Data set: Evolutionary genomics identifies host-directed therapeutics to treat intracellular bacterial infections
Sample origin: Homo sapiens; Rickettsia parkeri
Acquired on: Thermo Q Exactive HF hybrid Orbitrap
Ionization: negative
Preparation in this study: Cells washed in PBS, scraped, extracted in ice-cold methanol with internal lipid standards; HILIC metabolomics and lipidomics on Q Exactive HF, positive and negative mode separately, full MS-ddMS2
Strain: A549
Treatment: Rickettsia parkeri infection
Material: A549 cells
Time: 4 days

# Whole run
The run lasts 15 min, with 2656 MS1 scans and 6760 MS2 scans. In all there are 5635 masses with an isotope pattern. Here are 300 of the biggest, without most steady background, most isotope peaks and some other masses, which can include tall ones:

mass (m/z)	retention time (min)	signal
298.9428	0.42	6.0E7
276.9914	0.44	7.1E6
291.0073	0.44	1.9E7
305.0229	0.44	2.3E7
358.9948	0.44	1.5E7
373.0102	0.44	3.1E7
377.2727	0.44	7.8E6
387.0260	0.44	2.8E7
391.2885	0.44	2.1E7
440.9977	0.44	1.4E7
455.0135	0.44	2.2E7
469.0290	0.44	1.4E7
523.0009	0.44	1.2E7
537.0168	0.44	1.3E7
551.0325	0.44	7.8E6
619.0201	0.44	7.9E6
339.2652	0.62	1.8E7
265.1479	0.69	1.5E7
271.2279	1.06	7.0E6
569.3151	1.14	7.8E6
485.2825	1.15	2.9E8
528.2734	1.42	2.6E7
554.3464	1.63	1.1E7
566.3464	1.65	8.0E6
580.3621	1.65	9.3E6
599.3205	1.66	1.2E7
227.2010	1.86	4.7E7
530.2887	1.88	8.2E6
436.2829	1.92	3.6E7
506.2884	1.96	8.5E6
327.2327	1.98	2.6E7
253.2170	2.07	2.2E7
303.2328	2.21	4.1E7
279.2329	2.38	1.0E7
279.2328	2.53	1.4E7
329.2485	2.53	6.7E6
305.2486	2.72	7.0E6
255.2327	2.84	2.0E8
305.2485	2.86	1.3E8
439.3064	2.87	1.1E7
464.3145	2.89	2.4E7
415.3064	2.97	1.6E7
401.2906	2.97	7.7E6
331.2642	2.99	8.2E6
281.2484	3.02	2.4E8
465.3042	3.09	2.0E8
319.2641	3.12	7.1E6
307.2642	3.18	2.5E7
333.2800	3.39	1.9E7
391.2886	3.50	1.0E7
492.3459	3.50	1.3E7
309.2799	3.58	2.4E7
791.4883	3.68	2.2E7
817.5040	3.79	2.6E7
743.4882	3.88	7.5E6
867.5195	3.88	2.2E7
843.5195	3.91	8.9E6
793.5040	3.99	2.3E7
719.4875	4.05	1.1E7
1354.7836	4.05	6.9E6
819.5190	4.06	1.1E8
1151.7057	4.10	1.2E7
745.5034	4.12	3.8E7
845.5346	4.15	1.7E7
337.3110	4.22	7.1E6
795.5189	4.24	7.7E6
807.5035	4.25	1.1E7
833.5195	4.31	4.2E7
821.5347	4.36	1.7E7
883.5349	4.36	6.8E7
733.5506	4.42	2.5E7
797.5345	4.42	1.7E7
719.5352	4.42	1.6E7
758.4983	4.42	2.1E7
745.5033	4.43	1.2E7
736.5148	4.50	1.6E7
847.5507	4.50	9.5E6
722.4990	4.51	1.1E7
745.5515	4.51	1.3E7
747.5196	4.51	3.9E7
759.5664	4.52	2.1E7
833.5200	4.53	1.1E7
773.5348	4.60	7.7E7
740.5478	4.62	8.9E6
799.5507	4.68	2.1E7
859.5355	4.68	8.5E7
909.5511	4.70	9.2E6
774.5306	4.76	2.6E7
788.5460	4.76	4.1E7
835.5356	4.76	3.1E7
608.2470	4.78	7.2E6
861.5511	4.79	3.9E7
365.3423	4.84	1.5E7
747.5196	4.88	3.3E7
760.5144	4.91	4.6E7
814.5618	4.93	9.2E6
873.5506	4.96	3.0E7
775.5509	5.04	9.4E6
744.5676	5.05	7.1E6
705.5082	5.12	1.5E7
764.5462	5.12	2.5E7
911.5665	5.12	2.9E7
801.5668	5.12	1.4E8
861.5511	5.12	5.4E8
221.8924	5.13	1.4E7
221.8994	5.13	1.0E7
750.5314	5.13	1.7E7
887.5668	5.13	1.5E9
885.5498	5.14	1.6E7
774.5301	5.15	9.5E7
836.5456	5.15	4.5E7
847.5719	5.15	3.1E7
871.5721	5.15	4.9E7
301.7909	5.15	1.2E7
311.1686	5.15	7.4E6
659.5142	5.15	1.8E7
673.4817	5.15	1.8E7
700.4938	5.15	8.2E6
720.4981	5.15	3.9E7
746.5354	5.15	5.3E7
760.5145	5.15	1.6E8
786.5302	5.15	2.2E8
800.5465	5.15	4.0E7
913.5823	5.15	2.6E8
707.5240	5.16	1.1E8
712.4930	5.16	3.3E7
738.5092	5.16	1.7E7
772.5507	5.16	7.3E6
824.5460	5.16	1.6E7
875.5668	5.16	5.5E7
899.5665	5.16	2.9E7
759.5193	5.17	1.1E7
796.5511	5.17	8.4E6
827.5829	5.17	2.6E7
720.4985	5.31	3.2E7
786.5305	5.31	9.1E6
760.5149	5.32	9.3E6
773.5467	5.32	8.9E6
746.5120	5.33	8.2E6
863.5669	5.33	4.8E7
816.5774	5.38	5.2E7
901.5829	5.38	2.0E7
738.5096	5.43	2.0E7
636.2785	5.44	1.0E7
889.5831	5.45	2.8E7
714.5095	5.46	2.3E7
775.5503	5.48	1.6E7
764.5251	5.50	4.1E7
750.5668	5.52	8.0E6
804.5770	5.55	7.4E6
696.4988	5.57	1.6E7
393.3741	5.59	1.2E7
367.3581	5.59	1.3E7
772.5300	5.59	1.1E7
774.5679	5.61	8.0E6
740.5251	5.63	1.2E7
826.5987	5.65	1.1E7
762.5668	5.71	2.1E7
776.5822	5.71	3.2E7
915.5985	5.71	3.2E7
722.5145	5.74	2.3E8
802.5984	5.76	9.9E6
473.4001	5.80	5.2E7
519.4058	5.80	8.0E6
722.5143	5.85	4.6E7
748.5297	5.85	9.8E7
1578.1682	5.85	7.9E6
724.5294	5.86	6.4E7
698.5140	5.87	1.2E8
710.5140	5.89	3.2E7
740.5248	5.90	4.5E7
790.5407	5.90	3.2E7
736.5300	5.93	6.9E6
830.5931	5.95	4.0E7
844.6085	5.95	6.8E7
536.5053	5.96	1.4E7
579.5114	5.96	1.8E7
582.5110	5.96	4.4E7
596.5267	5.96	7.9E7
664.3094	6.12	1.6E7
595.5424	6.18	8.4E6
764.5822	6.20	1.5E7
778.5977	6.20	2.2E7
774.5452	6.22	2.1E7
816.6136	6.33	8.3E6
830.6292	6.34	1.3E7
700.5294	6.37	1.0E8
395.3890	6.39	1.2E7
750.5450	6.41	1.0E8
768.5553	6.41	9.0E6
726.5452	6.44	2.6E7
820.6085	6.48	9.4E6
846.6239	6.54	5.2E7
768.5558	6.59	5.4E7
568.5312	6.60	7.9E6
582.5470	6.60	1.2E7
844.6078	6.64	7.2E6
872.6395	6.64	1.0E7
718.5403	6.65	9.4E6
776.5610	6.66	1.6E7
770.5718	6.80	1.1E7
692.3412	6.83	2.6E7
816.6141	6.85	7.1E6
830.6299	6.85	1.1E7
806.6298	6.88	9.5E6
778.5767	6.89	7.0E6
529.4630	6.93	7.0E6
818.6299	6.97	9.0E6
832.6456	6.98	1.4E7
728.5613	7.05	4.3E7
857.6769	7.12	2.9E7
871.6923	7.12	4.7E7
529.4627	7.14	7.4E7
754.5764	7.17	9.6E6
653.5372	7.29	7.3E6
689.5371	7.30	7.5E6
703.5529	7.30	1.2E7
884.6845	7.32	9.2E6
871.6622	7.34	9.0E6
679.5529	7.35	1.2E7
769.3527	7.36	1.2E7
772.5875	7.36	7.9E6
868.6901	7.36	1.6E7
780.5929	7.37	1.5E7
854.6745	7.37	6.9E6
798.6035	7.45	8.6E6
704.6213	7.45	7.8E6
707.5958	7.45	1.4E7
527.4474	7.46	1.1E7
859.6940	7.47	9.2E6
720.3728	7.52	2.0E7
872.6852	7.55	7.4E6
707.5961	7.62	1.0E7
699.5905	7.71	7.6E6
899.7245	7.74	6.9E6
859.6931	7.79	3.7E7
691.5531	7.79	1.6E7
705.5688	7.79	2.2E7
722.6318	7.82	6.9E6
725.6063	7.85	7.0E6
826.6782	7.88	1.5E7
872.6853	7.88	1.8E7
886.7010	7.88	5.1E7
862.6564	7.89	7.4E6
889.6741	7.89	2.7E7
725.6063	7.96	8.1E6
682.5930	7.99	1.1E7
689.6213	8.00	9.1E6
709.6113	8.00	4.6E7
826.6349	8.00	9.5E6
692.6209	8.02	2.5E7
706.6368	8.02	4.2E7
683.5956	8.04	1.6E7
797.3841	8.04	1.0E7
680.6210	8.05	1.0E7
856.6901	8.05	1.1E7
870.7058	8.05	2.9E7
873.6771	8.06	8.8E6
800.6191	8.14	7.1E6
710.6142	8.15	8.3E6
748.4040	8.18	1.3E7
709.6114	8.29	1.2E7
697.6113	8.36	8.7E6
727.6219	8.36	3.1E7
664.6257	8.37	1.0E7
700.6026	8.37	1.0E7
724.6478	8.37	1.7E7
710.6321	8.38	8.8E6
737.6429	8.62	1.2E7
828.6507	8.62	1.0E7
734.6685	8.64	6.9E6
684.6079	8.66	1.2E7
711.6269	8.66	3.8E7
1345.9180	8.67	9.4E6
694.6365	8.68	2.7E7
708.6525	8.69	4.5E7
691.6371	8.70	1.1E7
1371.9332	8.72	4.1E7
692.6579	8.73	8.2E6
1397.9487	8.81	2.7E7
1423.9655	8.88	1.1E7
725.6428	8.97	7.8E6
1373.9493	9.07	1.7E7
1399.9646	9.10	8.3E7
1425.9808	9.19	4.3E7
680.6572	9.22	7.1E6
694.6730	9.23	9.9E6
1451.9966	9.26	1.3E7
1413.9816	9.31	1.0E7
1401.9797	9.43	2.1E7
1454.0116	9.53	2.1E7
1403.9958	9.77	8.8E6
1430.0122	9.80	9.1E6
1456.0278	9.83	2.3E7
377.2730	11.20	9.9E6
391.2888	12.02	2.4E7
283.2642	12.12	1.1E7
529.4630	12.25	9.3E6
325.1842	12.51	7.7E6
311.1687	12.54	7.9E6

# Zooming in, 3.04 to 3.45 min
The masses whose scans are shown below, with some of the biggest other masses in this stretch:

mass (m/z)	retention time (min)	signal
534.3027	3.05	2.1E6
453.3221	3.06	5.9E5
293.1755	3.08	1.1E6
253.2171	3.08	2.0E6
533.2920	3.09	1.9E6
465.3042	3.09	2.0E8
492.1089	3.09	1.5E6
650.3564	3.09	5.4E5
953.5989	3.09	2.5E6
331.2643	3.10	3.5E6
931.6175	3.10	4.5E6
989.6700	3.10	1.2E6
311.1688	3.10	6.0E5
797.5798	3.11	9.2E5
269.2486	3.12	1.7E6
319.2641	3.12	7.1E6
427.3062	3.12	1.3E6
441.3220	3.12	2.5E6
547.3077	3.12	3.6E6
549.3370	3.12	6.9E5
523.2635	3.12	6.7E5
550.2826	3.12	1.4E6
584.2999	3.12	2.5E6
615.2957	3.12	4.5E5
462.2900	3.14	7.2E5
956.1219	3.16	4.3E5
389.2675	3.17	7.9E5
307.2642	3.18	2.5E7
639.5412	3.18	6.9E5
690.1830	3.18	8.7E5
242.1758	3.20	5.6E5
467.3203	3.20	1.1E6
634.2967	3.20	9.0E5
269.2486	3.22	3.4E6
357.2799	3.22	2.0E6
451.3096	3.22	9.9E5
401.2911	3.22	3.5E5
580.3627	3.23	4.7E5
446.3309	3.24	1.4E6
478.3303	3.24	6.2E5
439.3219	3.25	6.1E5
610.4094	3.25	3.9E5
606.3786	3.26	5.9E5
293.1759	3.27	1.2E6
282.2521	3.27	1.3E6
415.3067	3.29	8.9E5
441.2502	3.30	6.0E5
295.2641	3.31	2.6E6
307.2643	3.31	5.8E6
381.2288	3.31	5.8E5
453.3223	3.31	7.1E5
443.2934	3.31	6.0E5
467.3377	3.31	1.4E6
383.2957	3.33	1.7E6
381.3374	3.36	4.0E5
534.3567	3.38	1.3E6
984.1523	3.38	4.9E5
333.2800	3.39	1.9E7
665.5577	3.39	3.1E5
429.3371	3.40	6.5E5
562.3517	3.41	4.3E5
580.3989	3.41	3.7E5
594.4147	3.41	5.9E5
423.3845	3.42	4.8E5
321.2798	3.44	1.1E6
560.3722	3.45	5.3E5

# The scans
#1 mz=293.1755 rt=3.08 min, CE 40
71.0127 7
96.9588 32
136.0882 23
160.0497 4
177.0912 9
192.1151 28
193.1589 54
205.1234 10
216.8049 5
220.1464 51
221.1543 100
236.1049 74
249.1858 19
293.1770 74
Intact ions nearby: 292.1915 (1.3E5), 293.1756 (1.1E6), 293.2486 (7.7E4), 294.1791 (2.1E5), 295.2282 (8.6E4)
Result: The ion is best explained as C17H25O4-.
Annotated peaks:
293.1770 = C17H25O4- precursor
249.1858 = C16H25O2- (CO2 lost)
236.1049 = C13H16O4-•
221.1543 = C14H21O2- (C3H4O2 lost)
220.1464 = C14H20O2-•
205.1234 = C13H17O2- (C4H8O2 lost)
193.1589 = C13H21O- (C4H4O3 lost)
192.1151 = C12H16O2-•
177.0912 = C11H13O2- (C6H12O2 lost)
136.0882 = C9H12O-•

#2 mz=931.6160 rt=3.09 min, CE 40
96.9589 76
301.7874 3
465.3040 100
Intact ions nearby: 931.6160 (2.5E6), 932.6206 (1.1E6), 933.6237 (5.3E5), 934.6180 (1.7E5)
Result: The ion is C54H91O8S2-. This ion alone may not settle the call. Estimated probability 0.98.
Annotated peaks:
465.3040 = C27H45O4S-

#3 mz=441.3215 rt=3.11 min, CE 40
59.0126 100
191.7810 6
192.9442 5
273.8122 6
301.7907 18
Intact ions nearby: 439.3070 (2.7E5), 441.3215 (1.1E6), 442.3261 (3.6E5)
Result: Tentative composition C25H45O6-. This scan alone may not settle the call.

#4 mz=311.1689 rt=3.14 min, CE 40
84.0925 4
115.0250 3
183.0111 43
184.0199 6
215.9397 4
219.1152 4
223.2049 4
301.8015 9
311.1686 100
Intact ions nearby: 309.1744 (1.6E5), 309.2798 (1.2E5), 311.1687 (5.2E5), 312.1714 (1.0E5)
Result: Ion C17H27O3S-, likely [M-H]- of C17H28O3S; structure open. This scan alone may not settle the call. Estimated probability 0.93.
Candidates for C17H28O3S [M-H]-, with the chance of each:
4-undecan-3-ylbenzenesulfonic acid, CCCCCCCCC(CC)c1ccc(S(=O)(=O)O)cc1 (0.12)
4-undecan-6-ylbenzenesulfonic acid, CCCCCC(CCCCC)c1ccc(S(=O)(=O)O)cc1 (0.10)
C11-LAS, CCCCCCC(CCCC)c1ccc(S(=O)(=O)O)cc1 (0.06)
4-undecan-2-ylbenzenesulfonic acid, CCCCCCCCCC(C)c1ccc(S(=O)(=O)O)cc1 (0.06)
other (0.66)
Annotated peaks:
311.1686 = C17H27O3S- precursor
184.0199 = C8H8O3S-•
183.0111 = C8H7O3S- (C9H20 lost)

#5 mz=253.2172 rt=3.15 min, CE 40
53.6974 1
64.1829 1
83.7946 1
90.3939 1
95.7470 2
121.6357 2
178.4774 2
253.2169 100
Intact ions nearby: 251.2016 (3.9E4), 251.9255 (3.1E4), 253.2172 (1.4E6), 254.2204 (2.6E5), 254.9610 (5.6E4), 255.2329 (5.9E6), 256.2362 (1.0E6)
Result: Tentative composition C16H29O2-. This scan alone may not settle the call.

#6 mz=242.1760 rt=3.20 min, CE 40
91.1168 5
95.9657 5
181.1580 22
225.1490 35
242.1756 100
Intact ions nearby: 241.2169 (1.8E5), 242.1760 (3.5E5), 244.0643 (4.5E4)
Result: The ion is C13H24NO3-. This scan alone may not settle the call. Estimated probability 0.92.
Annotated peaks:
242.1756 = C13H24NO3- precursor
225.1490 = C13H21O3- (NH3 lost)

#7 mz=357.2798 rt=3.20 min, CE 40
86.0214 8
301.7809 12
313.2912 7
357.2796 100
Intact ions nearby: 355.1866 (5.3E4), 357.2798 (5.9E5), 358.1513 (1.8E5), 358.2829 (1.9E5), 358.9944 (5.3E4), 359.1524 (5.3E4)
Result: The ion is C24H37O2-. This scan alone may not settle the call.

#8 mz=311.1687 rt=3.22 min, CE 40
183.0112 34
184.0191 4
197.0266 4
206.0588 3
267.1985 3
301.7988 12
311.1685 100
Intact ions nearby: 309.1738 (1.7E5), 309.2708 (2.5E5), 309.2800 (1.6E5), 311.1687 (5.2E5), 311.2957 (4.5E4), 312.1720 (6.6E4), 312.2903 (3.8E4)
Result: Ion C17H27O3S-, likely [M-H]- of C17H28O3S; structure open. Estimated probability 0.95.
Candidates for C17H28O3S [M-H]-, with the chance of each:
4-undecan-3-ylbenzenesulfonic acid, CCCCCCCCC(CC)c1ccc(S(=O)(=O)O)cc1 (0.13)
4-undecan-6-ylbenzenesulfonic acid, CCCCCC(CCCCC)c1ccc(S(=O)(=O)O)cc1 (0.11)
C11-LAS, CCCCCCC(CCCC)c1ccc(S(=O)(=O)O)cc1 (0.07)
4-undecan-2-ylbenzenesulfonic acid, CCCCCCCCCC(C)c1ccc(S(=O)(=O)O)cc1 (0.07)
other (0.62)
Annotated peaks:
311.1685 = C17H27O3S- precursor
197.0266 = C9H9O3S- (C8H18 lost)
184.0191 = C8H8O3S-•
183.0112 = C8H7O3S- (C9H20 lost)

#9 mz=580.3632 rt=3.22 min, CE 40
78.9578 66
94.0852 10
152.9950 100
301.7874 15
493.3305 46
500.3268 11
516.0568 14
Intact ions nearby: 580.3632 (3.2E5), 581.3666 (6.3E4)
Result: Likely the lipid LPS 22:0 (C28H56NO9P, [M-H]-). Estimated probability 0.71.
Annotated peaks:
500.3268 = C27H49O6P-•
493.3305 = C25H50O7P- (C3H5NO2 lost)
152.9950 = C3H6O5P-

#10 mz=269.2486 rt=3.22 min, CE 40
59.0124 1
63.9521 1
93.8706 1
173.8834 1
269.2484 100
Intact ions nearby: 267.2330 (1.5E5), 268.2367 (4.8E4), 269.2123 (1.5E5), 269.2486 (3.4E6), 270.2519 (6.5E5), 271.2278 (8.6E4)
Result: Tentative composition C17H33O2-. This scan alone may not settle the call.

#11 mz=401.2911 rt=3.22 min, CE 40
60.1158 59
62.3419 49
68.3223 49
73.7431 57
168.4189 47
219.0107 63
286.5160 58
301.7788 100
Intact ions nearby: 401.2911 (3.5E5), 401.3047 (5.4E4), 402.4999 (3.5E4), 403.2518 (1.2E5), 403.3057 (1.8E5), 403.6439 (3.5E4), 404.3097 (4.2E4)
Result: Tentative composition C22H41O6-. This scan alone may not settle the call. Much of the strong signal is not assigned to this ion.

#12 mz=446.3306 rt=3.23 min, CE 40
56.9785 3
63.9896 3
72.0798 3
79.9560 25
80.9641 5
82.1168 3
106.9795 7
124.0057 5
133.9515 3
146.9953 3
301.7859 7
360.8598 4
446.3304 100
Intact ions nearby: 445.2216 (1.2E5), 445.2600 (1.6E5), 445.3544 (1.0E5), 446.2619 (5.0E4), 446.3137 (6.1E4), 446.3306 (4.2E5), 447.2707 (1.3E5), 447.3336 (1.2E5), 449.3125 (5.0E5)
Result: Tentative composition C24H48NO4S-. This scan alone may not settle the call.

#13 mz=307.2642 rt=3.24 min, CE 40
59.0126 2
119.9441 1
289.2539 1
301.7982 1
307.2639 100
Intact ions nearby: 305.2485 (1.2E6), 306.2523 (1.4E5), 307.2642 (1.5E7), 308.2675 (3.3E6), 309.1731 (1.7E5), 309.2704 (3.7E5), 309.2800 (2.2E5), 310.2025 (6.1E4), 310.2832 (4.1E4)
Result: Tentative composition C20H35O2-.

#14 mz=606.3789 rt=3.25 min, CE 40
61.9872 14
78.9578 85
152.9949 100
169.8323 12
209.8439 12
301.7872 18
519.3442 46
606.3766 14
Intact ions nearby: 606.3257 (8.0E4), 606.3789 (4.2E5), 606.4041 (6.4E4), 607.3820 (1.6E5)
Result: The ion is C30H57NO9P-. Estimated probability 1.00.
Annotated peaks:
606.3766 = C30H57NO9P- precursor
519.3442 = C27H52O7P- (C3H5NO2 lost)
152.9949 = C3H6O5P-

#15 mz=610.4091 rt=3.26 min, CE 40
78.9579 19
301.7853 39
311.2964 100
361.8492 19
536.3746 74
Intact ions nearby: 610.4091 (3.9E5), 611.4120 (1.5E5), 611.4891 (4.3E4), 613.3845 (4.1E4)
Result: The ion is C30H61NO9P-. This scan alone may not settle the call.

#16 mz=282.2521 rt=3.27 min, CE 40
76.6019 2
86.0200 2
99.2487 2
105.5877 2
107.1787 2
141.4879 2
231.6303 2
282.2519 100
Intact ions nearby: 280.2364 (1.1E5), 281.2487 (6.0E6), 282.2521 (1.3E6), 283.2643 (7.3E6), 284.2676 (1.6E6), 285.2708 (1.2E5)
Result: Tentative composition C18H33O2-. The selected precursor is its M+1 isotope peak.

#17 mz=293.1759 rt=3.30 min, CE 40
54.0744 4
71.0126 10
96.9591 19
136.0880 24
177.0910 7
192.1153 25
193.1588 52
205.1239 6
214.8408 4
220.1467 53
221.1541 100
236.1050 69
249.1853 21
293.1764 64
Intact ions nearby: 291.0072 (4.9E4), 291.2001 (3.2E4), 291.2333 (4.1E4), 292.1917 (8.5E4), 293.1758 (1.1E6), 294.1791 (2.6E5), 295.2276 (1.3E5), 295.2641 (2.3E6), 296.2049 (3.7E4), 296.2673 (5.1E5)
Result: Precursor ion composition C17H25O4-; no structure assigned.
Annotated peaks:
293.1764 = C17H25O4- precursor
249.1853 = C16H25O2- (CO2 lost)
236.1050 = C13H16O4-•
221.1541 = C14H21O2- (C3H4O2 lost)
220.1467 = C14H20O2-•
205.1239 = C13H17O2- (C4H8O2 lost)
193.1588 = C13H21O- (C4H4O3 lost)
192.1153 = C12H16O2-•
177.0910 = C11H13O2- (C6H12O2 lost)

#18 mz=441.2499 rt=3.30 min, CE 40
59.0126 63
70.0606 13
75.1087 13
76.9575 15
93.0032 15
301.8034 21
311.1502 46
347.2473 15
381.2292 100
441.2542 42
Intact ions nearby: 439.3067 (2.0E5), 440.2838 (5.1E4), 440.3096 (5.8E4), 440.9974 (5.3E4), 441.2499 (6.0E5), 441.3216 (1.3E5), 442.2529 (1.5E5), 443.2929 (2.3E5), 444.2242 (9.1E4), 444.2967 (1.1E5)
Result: Tentative composition C23H37O8-. This ion alone may not settle the call.

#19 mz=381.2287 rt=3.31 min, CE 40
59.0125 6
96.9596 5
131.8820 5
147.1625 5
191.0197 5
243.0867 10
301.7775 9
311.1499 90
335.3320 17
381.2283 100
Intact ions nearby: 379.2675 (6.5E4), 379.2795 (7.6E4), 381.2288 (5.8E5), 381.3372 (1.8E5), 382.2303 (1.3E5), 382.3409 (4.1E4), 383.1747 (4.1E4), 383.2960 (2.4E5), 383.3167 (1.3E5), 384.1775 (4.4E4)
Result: Tentative composition C21H33O6-. This scan alone may not settle the call. Estimated probability 0.77.
Annotated peaks:
381.2283 = C21H33O6- precursor
311.1499 = C16H23O6- (C5H10 lost)
243.0867 = C11H15O6- (C10H18 lost)

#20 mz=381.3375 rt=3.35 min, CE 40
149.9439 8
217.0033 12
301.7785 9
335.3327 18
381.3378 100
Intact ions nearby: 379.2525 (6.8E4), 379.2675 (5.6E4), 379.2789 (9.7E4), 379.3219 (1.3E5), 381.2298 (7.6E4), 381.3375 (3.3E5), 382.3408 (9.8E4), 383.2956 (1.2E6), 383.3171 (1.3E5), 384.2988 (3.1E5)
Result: Tentative composition C24H45O3-.

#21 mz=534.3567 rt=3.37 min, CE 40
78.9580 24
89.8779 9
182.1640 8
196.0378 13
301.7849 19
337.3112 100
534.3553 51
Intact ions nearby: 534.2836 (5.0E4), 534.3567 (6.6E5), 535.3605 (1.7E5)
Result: Level 3: LPE 22:1 | C27H54NO7P | [M-H]-. Double-bond position and branching are not determined.
Annotated peaks:
534.3553 = C27H53NO7P- precursor
337.3112 = C22H41O2- (C5H12NO5P lost)
196.0378 = C5H11NO5P-
78.9580 = O3P-

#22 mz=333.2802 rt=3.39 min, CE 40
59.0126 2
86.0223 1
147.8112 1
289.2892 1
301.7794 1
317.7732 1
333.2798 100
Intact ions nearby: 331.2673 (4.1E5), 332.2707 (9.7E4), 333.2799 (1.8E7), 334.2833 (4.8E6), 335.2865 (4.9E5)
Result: The ion is C22H37O2-. This scan alone may not settle the call.

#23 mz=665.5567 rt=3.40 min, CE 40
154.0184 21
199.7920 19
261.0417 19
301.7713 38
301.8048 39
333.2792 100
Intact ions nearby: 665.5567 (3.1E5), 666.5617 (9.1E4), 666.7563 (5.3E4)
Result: Likely inorganic or metal-containing ion. This scan alone may not settle the call. Estimated probability 0.78.

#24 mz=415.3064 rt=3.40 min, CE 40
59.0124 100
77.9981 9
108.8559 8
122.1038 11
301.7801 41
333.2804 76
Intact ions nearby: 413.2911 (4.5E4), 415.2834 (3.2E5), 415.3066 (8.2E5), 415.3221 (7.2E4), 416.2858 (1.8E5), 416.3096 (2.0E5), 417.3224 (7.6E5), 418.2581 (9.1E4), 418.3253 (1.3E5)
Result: Tentative composition C23H43O6-. This scan alone may not settle the call.

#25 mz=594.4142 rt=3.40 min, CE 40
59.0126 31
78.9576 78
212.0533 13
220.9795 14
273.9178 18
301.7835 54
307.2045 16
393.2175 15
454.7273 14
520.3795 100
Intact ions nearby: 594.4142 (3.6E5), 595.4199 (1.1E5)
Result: Tentative composition C30H61NO8P-.

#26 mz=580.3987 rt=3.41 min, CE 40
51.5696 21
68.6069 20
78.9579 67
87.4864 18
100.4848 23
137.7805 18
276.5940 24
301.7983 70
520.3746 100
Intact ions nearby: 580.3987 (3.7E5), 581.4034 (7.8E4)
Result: The ion is C29H59NO8P-. Much of the strong signal is not assigned to this ion.

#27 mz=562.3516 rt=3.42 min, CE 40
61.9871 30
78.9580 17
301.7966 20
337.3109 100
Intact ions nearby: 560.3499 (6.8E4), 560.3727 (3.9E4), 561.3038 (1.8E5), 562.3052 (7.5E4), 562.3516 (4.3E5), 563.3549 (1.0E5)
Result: Tentative composition C28H53NO8P-. This ion alone may not settle the call. Estimated probability 0.58.
Annotated peaks:
337.3109 = C22H41O2-
78.9580 = O3P-

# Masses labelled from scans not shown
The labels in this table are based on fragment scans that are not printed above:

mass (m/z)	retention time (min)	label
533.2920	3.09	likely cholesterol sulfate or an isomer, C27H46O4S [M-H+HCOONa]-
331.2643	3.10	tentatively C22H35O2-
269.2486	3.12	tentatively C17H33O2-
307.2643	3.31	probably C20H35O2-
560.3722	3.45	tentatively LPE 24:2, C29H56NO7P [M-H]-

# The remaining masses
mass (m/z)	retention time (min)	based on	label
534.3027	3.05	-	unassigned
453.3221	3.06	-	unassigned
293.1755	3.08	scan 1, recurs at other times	C17H25O4- (perhaps background, or a peak's tail)
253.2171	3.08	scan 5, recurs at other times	tentatively C16H29O2- (perhaps background, or a peak's tail)
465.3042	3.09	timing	probably [M-H]- of the molecule that gives 533.2920 (likely cholesterol sulfate or an isomer)
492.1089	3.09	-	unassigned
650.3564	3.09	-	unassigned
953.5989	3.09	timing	probably [2M+Na-2H]- of the molecule that gives 533.2920 (likely cholesterol sulfate or an isomer)
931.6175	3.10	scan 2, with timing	probably [2M-H]- of the molecule that gives 533.2920 (likely cholesterol sulfate or an isomer)
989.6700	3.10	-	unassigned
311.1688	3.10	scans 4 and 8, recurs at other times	probably C17H28O3S [M-H]- (perhaps background, or a peak's tail)
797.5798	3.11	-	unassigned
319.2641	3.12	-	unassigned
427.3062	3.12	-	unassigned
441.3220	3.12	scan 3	tentatively C25H45O6-
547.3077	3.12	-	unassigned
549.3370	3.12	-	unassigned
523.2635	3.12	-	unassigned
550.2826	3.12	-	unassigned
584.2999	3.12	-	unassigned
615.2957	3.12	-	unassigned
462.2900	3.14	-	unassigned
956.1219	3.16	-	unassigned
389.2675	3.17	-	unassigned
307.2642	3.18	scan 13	tentatively C20H35O2-
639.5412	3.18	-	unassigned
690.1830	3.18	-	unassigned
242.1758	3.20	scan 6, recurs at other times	probably C13H24NO3- (perhaps background, or a peak's tail)
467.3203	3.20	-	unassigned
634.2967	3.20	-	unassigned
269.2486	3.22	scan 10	tentatively C17H33O2-
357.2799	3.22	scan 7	probably C24H37O2-
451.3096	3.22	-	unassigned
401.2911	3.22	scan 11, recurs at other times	tentatively C22H41O6- (the spectrum may be mixed) (perhaps background, or a peak's tail)
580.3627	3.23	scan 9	likely LPS 22:0, C28H56NO9P [M-H]-
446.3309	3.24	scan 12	tentatively C24H48NO4S-
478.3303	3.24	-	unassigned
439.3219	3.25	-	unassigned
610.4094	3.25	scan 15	probably C30H61NO9P-
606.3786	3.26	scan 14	C30H57NO9P-
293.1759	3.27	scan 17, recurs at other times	C17H25O4- (perhaps background, or a peak's tail)
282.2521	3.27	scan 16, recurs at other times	perhaps an isotope peak of C18H33O2- (perhaps background, or a peak's tail)
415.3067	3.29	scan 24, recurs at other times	tentatively C23H43O6- (perhaps background, or a peak's tail)
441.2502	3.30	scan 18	tentatively C23H37O8-
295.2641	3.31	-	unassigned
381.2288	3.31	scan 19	tentatively C21H33O6-
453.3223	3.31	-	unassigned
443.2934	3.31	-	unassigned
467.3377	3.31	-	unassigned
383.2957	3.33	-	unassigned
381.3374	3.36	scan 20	tentatively C24H45O3-
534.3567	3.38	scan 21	LPE 22:1, C27H54NO7P [M-H]-
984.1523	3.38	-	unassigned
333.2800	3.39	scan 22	probably C22H37O2-
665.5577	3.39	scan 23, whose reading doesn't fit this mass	unassigned
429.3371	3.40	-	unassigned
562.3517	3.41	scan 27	tentatively C28H53NO8P-
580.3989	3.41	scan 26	probably C29H59NO8P- (the spectrum may be mixed)
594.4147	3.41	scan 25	tentatively C30H61NO8P-
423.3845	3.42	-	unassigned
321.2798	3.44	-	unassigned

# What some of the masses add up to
- At 3.09 min, 4 masses probably come from one molecule, likely cholesterol sulfate or an isomer (C27H46O4S): 533.2920 [M-H+HCOONa]-, 465.3042 [M-H]-, 931.6175 [2M-H]- and 953.5989 [2M+Na-2H]-.